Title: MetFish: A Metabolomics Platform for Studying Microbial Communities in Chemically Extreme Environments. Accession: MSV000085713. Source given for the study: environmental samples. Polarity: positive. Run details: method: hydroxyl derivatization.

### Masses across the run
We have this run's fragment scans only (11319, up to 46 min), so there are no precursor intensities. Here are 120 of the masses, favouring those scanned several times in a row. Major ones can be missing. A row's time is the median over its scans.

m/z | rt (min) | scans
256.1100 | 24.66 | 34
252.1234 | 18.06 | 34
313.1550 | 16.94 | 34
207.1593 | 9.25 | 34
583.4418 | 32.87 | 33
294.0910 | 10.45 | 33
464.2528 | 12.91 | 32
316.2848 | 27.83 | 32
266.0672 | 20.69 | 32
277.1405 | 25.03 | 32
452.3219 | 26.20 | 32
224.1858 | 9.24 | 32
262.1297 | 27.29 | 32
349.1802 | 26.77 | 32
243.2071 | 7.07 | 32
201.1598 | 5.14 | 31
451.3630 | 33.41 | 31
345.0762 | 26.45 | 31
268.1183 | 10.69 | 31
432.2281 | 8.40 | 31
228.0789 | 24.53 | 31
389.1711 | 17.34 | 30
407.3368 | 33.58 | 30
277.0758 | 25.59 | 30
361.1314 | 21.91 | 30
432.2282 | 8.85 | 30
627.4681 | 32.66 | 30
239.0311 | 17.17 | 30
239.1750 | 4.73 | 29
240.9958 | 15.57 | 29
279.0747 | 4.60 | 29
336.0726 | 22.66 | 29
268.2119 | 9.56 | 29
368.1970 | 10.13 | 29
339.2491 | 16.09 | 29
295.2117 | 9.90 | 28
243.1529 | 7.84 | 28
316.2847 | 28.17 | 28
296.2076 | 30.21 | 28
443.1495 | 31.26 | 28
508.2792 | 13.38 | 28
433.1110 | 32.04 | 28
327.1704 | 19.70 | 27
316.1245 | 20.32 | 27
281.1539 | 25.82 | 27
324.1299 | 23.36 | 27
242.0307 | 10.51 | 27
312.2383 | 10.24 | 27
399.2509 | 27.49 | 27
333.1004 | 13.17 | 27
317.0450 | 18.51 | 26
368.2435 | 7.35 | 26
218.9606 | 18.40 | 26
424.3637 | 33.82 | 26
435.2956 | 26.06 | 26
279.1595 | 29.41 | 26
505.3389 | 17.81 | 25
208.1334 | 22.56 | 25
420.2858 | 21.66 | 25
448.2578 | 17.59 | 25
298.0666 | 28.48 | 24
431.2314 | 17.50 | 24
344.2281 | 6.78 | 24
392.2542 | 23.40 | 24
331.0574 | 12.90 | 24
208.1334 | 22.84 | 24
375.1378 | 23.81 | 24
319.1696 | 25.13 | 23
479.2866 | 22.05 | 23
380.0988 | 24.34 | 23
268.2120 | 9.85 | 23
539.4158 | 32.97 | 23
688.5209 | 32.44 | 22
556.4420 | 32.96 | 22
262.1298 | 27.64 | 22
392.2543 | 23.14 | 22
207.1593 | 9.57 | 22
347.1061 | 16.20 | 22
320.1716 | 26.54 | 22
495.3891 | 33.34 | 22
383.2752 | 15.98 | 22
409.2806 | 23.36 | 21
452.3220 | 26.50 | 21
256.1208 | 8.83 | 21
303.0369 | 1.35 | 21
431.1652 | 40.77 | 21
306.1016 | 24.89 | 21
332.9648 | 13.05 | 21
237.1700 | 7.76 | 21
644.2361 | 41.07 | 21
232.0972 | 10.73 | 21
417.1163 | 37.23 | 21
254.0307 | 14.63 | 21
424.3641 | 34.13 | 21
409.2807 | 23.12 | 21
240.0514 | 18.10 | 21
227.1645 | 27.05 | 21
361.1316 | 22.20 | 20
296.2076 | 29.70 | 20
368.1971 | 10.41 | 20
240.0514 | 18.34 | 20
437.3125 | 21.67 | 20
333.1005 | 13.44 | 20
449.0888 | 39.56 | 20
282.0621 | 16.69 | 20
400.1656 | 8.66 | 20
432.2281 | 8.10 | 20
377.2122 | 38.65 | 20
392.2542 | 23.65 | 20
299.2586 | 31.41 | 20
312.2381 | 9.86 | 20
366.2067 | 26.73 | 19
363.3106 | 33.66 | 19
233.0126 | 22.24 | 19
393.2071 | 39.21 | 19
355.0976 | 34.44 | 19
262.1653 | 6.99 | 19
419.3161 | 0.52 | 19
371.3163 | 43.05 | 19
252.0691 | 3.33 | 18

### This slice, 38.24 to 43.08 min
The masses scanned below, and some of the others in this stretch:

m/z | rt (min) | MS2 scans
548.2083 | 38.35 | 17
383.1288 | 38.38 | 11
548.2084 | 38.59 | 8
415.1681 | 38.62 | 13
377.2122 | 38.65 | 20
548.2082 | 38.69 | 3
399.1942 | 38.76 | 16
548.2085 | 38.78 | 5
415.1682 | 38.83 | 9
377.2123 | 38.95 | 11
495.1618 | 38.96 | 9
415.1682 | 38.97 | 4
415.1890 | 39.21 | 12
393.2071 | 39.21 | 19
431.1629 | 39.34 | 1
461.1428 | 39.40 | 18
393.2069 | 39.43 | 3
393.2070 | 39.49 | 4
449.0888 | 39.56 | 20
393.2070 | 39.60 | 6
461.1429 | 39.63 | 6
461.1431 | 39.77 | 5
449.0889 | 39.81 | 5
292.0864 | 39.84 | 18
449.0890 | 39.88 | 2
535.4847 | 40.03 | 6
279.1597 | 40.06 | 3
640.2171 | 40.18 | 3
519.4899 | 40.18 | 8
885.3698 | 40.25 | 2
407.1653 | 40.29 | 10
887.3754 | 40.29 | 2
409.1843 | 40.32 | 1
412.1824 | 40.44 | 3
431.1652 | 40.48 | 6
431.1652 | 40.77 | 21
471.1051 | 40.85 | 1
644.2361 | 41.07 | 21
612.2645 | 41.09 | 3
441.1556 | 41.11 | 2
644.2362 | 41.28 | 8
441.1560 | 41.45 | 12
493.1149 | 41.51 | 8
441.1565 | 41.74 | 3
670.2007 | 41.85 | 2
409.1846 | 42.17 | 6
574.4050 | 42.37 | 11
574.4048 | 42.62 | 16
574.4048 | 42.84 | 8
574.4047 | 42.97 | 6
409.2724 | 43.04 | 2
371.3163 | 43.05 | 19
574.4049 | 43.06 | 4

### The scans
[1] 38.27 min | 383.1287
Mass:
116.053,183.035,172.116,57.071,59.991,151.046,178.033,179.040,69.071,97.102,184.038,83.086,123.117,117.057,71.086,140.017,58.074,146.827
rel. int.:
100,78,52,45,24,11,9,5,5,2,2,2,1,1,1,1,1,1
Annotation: Small ions: 57.071 C4H9+. Ranked ion formulas (unconfirmed): C17H23N2O6S+, score 0.11. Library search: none.

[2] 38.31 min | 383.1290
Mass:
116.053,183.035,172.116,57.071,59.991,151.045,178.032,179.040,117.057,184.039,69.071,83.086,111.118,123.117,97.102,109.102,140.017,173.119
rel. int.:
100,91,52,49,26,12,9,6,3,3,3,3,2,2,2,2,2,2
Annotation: Small ions: 57.071 C4H9+. Formula: undetermined. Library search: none.

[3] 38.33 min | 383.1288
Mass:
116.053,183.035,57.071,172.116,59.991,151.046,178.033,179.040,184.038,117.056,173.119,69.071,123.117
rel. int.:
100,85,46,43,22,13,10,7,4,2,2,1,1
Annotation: Small ions: 57.071 C4H9+. Ranked ion formulas (unconfirmed): C17H23N2O6S+, score 0.10. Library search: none.

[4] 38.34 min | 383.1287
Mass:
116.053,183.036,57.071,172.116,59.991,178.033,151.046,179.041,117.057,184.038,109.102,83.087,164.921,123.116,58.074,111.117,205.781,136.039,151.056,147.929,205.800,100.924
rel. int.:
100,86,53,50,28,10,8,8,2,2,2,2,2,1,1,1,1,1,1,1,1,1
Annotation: Small ions: 57.071 C4H9+. Formula: undetermined. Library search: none.

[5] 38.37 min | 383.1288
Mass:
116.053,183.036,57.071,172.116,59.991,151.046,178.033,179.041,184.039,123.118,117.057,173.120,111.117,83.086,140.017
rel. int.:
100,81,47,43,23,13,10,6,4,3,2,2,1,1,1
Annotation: Small ions: 57.071 C4H9+. Formula: undetermined. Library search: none.

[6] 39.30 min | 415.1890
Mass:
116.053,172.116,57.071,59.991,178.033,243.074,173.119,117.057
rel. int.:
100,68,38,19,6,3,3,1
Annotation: Ion C18H36N2NaOS3+, likely [M+Na]+ of C18H36N2OS3; structure open. This ion alone may not settle the call. Confidence 0.83.
Annotated peaks: m/z 172.116 C9H18NS+; m/z 116.053 C5H10NS+; m/z 59.991 CH2NS+; m/z 57.071 C4H9+

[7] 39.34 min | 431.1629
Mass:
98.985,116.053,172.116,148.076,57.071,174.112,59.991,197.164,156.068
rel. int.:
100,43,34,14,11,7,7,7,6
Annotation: Ion C18H36KN2OS3+, likely [M+K]+ of C18H36N2OS3; structure open. This ion alone may not settle the call. Confidence 0.80.
Annotated peaks: m/z 172.116 C9H18NS+; m/z 148.076 C9H10NO+; m/z 116.053 C5H10NS+; m/z 59.991 CH2NS+; m/z 57.071 C4H9+

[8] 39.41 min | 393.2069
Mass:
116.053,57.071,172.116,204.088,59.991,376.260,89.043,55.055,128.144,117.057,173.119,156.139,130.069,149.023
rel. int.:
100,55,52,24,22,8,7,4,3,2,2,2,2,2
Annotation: Elutes with scan 7, and the two masses fit one molecule, C18H36N2OS3, as [M+K]+ there and [M+H]+ here. That would make the ion C18H37N2OS3+.
Possible structures for C18H36N2OS3 [M+H]+ (probability): CCCCN(CCCC)C(=O)SSC(=S)N(CCCC)CCCC (in silico) (0.16); CCCCN(CCCC)C(=S)S(=O)C(=S)N(CCCC)CCCC (in silico) (0.03); none of these (0.81)
Annotated peaks: m/z 204.088 C9H18NS2+ (loss of C9H19NOS); m/z 172.116 C9H18NS+; m/z 116.053 C5H10NS+; m/z 89.043 C4H9S+; m/z 59.991 CH2NS+; m/z 57.071 C4H9+

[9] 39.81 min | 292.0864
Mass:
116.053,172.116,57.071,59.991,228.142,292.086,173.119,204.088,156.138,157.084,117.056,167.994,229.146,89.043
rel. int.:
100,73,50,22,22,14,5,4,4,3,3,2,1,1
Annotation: Small ions: 57.071 C4H9+. Ranked ion formulas (unconfirmed): C11H18NO6S+, score 0.19. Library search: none.

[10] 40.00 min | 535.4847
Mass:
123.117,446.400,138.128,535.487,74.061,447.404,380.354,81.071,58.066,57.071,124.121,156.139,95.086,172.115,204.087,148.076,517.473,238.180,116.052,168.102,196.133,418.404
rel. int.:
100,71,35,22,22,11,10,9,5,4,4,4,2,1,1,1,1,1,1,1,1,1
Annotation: Ranked ion formulas (unconfirmed): C33H63N2O3+, score 0.69. The first would be C33H62N2O3 as [M+H]+. Assuming C33H63N2O3+: assigned product ions: 446.400 C29H52NO2+, 380.354 C24H46NO2+, 138.128 C9H16N+, 123.117 C9H15+, 81.071 C6H9+, 74.061 C3H8NO+, 58.066 C3H8N+, 57.071 C4H9+. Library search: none.

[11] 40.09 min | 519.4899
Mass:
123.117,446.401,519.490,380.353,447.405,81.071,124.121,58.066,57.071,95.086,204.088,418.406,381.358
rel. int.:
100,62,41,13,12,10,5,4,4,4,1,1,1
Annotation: Ion C33H63N2O2+, likely [M+H]+ of C33H62N2O2; structure open. Confidence 0.79.
Possible structures for C33H62N2O2 [M+H]+ (probability): CCCCCCCCCCCCCCCCCCCCC1CC(=O)N(C2CC(C)(C)NC(C)(C)C2)C1=O (in silico) (0.19); none of these (0.81)
Annotated peaks: m/z 519.490 C33H63N2O2+ (precursor); m/z 446.401 C29H52NO2+ (loss of C4H11N); m/z 380.353 C24H46NO2+ (loss of C9H17N); m/z 123.117 C9H15+; m/z 81.071 C6H9+; m/z 58.066 C3H8N+

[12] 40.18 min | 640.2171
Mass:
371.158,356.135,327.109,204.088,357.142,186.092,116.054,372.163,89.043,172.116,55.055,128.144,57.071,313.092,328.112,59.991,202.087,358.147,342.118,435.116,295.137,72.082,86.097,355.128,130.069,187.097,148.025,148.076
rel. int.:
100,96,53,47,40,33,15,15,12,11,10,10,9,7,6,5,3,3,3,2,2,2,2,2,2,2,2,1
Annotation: Small ions: 128.144 C8H18N+, 57.071 C4H9+, 55.055 C4H7+. Formula: undetermined. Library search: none.

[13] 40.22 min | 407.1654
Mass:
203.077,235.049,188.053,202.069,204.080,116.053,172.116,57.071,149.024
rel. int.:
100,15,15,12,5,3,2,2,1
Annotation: Formula: undetermined. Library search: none.

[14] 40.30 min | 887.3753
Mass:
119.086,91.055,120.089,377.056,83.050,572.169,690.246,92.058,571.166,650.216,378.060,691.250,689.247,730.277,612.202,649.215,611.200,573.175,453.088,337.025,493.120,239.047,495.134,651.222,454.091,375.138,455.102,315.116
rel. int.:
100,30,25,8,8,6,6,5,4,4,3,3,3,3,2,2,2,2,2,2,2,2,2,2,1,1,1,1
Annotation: Small ions: 119.086 C9H11+, 91.055 C7H7+, 83.050 C5H7O+. Often a marker: 91.055 (benzyl or tropylium); isomers are possible. Formula: undetermined. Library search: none.

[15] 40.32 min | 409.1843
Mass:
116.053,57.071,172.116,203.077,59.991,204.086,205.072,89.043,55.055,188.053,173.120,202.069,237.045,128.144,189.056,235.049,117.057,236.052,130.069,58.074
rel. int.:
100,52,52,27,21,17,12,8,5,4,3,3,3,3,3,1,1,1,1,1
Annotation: Small ions: 57.071 C4H9+, 55.055 C4H7+. Formula: undetermined. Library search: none.

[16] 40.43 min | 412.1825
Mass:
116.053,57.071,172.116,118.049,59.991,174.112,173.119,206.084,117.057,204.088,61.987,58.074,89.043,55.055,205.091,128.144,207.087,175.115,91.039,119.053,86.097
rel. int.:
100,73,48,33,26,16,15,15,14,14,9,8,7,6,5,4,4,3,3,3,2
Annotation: Small ions: 57.071 C4H9+, 55.055 C4H7+. Formula: undetermined. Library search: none.

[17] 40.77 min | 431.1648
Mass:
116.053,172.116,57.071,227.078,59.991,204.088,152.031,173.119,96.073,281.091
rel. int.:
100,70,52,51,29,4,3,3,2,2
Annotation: Small ions: 57.071 C4H9+. Ranked ion formulas (unconfirmed): C22H27N2O5S+, score 0.17. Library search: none.

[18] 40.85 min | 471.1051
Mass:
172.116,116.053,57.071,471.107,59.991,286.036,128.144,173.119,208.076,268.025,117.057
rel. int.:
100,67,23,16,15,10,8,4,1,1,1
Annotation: Probably not a sample metabolite as such: aluminium adduct ion, AlC17H25O12Na+. Confidence 0.61.

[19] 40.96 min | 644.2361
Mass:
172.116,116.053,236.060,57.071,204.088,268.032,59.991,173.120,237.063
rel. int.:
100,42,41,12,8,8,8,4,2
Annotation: Small ions: 57.071 C4H9+. Ranked ion formulas (unconfirmed): C33H42NO8S2+, score 0.35. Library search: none.

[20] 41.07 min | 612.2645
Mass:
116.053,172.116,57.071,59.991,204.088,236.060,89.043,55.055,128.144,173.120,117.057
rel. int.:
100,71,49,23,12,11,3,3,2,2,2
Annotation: Small ions: 57.071 C4H9+. Ranked ion formulas (unconfirmed): C33H42NO8S+, score 0.12. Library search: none.

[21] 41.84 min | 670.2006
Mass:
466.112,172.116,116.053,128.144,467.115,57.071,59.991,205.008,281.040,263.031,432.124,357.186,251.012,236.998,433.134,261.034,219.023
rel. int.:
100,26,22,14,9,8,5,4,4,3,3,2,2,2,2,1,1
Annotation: Small ions: 128.144 C8H18N+, 57.071 C4H9+. Formula: undetermined. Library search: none.

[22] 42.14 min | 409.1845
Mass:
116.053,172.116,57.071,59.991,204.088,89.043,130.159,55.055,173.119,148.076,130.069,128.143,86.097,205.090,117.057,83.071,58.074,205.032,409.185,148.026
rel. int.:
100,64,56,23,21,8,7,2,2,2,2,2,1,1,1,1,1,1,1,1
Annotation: Small ions: 130.159 C8H20N+, 57.071 C4H9+. Formula: undetermined. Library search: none.

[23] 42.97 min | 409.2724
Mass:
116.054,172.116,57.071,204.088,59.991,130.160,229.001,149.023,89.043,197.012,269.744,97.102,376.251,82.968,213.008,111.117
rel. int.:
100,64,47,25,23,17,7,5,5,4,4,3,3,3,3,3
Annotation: Tentative composition C22H42KO4+. This ion alone may not settle the call. Some main peaks are unassigned, so the spectrum may be mixed.

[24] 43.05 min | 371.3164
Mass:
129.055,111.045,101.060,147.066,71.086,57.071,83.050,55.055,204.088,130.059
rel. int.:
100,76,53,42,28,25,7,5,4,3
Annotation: C22H42O4, seen as [M+H]+. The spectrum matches Di(2-ethylhexyl) adipate, CCCCC(CC)COC(=O)CCCCC(=O)OCC(CC)CCCC (MSI level 2). No standard was run, so an isomer is possible.
Annotated peaks: m/z 147.066 C6H11O4+; m/z 129.055 C6H9O3+; m/z 111.045 C6H7O2+; m/z 101.060 C5H9O2+; m/z 83.050 C5H7O+; m/z 71.086 C5H11+; m/z 57.071 C4H9+ (piece *CCCC); m/z 55.055 C4H7+

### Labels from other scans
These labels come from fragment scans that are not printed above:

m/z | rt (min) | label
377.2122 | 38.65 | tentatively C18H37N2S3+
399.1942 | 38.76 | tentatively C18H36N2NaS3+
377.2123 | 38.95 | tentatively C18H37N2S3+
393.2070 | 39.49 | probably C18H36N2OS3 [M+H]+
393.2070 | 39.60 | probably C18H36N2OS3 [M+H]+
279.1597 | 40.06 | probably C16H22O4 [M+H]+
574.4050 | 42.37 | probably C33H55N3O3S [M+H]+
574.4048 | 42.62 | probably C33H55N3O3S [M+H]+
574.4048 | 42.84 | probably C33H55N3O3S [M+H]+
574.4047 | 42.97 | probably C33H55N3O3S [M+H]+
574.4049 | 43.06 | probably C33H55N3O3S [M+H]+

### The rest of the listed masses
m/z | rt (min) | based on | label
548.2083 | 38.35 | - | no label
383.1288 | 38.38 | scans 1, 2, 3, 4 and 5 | no label
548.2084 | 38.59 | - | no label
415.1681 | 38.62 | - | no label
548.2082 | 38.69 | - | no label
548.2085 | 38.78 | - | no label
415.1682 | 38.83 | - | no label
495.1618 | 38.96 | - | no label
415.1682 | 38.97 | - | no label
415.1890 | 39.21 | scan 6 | probably C18H36N2OS3 [M+Na]+
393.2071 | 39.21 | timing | probably [M+H]+ of the molecule that gives 415.1890 (C18H36N2OS3)
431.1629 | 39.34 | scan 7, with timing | probably [M+K]+ of the molecule that gives 393.2069 (C18H36N2OS3)
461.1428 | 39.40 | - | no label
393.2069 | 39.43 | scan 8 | probably C18H36N2OS3 [M+H]+
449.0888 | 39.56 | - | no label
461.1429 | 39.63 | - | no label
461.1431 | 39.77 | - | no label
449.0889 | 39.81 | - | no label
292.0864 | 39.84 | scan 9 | no label
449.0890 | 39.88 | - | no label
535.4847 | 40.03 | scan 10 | no label
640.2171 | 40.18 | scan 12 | no label
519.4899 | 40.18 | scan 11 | probably C33H62N2O2 [M+H]+
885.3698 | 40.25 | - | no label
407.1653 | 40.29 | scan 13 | no label
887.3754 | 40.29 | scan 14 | no label
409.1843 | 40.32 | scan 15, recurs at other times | no label (perhaps background, or a peak's tail)
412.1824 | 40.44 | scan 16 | no label
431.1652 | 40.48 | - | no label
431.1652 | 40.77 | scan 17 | no label
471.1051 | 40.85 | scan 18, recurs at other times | probably an aluminium adduct ion (perhaps background, or a peak's tail)
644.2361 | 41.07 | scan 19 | no label
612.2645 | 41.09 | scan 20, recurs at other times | no label (perhaps background, or a peak's tail)
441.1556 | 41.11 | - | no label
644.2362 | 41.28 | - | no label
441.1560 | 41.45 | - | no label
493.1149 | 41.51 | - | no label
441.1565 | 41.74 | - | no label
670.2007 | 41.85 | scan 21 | no label
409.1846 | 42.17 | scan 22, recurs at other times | no label (perhaps background, or a peak's tail)
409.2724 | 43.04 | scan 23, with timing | probably [M+K]+ of the molecule that gives 371.3163 (putatively Di(2-ethylhexyl) adipate), usually a lab contaminant
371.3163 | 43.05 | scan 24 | putatively Di(2-ethylhexyl) adipate, C22H42O4 [M+H]+, usually a lab contaminant

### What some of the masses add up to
- At 39.21 min, 2 masses probably come from one molecule, C18H36N2OS3: 415.1890 [M+Na]+ and 393.2071 [M+H]+.
- At 39.43 min, 2 masses probably come from one molecule, C18H36N2OS3: 393.2069 [M+H]+ and 431.1629 [M+K]+.
- At 43.05 min, 2 masses probably come from one molecule, putatively Di(2-ethylhexyl) adipate (C22H42O4), usually a lab contaminant: 371.3163 [M+H]+ and 409.2724 [M+K]+.